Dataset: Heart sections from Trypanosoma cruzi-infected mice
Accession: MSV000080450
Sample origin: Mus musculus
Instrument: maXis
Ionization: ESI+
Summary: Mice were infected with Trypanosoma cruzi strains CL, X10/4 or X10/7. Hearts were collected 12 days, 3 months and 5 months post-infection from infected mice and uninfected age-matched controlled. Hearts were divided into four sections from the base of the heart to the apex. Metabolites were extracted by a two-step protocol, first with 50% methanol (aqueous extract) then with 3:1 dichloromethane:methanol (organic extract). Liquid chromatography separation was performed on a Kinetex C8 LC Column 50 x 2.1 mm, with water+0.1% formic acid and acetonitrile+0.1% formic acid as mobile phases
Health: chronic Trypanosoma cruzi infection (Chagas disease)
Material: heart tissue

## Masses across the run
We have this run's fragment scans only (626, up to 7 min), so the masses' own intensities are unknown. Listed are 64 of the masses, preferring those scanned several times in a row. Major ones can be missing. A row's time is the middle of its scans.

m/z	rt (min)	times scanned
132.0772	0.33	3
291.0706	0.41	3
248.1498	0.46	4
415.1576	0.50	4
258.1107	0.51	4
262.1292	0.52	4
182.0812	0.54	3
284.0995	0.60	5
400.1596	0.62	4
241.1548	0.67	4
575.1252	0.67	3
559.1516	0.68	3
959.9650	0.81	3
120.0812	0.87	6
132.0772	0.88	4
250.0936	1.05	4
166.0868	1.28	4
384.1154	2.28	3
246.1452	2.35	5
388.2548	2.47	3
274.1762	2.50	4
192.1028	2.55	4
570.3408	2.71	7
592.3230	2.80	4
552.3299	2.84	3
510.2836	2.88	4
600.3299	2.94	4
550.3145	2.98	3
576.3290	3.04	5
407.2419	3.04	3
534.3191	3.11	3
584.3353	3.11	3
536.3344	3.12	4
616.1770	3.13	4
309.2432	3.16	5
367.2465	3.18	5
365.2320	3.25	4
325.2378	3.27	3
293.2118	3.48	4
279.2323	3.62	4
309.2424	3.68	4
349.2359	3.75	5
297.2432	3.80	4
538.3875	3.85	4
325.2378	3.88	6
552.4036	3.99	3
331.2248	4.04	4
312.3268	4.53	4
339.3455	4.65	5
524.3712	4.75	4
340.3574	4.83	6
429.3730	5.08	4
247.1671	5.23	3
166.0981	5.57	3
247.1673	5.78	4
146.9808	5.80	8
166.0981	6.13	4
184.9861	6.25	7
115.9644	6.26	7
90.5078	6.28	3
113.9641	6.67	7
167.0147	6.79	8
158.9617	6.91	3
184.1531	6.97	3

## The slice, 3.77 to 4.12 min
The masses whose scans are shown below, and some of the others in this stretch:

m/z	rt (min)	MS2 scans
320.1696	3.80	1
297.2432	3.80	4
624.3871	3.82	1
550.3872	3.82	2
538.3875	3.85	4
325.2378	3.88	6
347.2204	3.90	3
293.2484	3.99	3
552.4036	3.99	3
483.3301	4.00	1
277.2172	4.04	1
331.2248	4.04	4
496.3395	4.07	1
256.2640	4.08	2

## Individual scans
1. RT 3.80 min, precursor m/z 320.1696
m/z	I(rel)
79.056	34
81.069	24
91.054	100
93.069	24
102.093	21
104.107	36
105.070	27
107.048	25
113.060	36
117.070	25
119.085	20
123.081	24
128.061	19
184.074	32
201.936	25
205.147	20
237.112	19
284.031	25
Small ions: 123.081 C8H11O+, 117.070 C9H9+, 105.070 C8H9+, 104.107 C5H14NO+, 91.054 C7H7+. Possible markers: 104.107 (choline), 91.054 (benzyl or tropylium). Tentative formulas, best first: C14H26NO7+, score 0.17.

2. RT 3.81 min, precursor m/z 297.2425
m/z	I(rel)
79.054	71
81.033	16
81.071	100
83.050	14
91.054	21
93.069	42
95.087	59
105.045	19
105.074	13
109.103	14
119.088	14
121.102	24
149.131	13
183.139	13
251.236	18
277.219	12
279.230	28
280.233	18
Ion formula C18H33O3+; adduct and structure open. This scan alone may not settle the call.
Peak formulas, by exact mass:
- m/z 79.054 C6H7+
- m/z 81.033 C5H5O+
- m/z 81.071 C6H9+
- m/z 83.050 C5H7O+
- m/z 91.054 C7H7+
- m/z 109.103 C8H13+
- m/z 121.102 C9H13+
- m/z 183.139 C11H19O2+

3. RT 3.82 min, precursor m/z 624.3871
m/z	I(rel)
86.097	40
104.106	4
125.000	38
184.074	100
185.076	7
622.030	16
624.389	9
A weak lead: PC 22:1;O2, C30H58NO10P, [M+H]+.
Peak formulas, by exact mass:
- m/z 86.097 C5H12N+
- m/z 125.000 C2H6O4P+
- m/z 184.074 C5H15NO4P+
- m/z 624.389 C30H59NO10P+ precursor

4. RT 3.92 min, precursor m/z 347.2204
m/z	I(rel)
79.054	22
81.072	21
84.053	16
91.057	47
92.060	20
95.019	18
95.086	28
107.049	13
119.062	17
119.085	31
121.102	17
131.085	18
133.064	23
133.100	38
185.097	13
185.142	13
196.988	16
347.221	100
Ion formula C21H31O4+; adduct and structure open. This scan alone may not settle the call.

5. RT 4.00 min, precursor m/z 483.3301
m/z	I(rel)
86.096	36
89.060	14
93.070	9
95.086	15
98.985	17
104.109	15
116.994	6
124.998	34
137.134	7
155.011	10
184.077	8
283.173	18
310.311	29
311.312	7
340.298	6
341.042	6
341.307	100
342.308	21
Small ions: 95.086 C7H11+, 93.070 C7H9+, 89.060 C4H9O2+, 86.096 C5H12N+. Possible markers: 86.096 (leucine or isoleucine immonium).

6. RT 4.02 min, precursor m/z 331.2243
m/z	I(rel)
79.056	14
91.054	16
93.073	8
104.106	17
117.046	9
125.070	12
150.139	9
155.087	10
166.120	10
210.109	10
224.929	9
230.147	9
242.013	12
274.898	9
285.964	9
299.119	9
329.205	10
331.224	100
Ion formula C19H32NaO3+; adduct and structure open. This ion alone may not settle the call.

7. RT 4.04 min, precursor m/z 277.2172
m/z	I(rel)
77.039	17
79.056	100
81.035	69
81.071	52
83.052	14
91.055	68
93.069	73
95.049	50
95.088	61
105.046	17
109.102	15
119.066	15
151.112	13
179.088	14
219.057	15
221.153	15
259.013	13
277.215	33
Ion formula C18H29O2+; adduct and structure open. This scan alone may not settle the call.

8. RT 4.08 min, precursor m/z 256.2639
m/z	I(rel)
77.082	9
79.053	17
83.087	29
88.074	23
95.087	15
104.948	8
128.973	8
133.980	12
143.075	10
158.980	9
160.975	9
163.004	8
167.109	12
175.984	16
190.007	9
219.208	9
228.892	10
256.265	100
Ion formula probably C16H34NO+.

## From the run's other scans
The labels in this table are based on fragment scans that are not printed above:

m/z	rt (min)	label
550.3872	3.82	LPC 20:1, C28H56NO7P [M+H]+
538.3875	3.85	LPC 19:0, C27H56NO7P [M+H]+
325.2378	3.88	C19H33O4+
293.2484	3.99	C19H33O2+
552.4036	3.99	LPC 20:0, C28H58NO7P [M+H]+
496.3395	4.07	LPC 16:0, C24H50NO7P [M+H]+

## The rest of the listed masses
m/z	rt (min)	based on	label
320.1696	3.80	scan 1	not assigned
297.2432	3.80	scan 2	probably C18H33O3+
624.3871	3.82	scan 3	tentatively PC 22:1;O2, C30H58NO10P [M+H]+
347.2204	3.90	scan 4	probably C21H31O4+
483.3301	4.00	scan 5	not assigned
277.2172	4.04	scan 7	probably C18H29O2+
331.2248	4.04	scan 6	probably C19H32NaO3+
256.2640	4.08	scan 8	tentatively C16H34NO+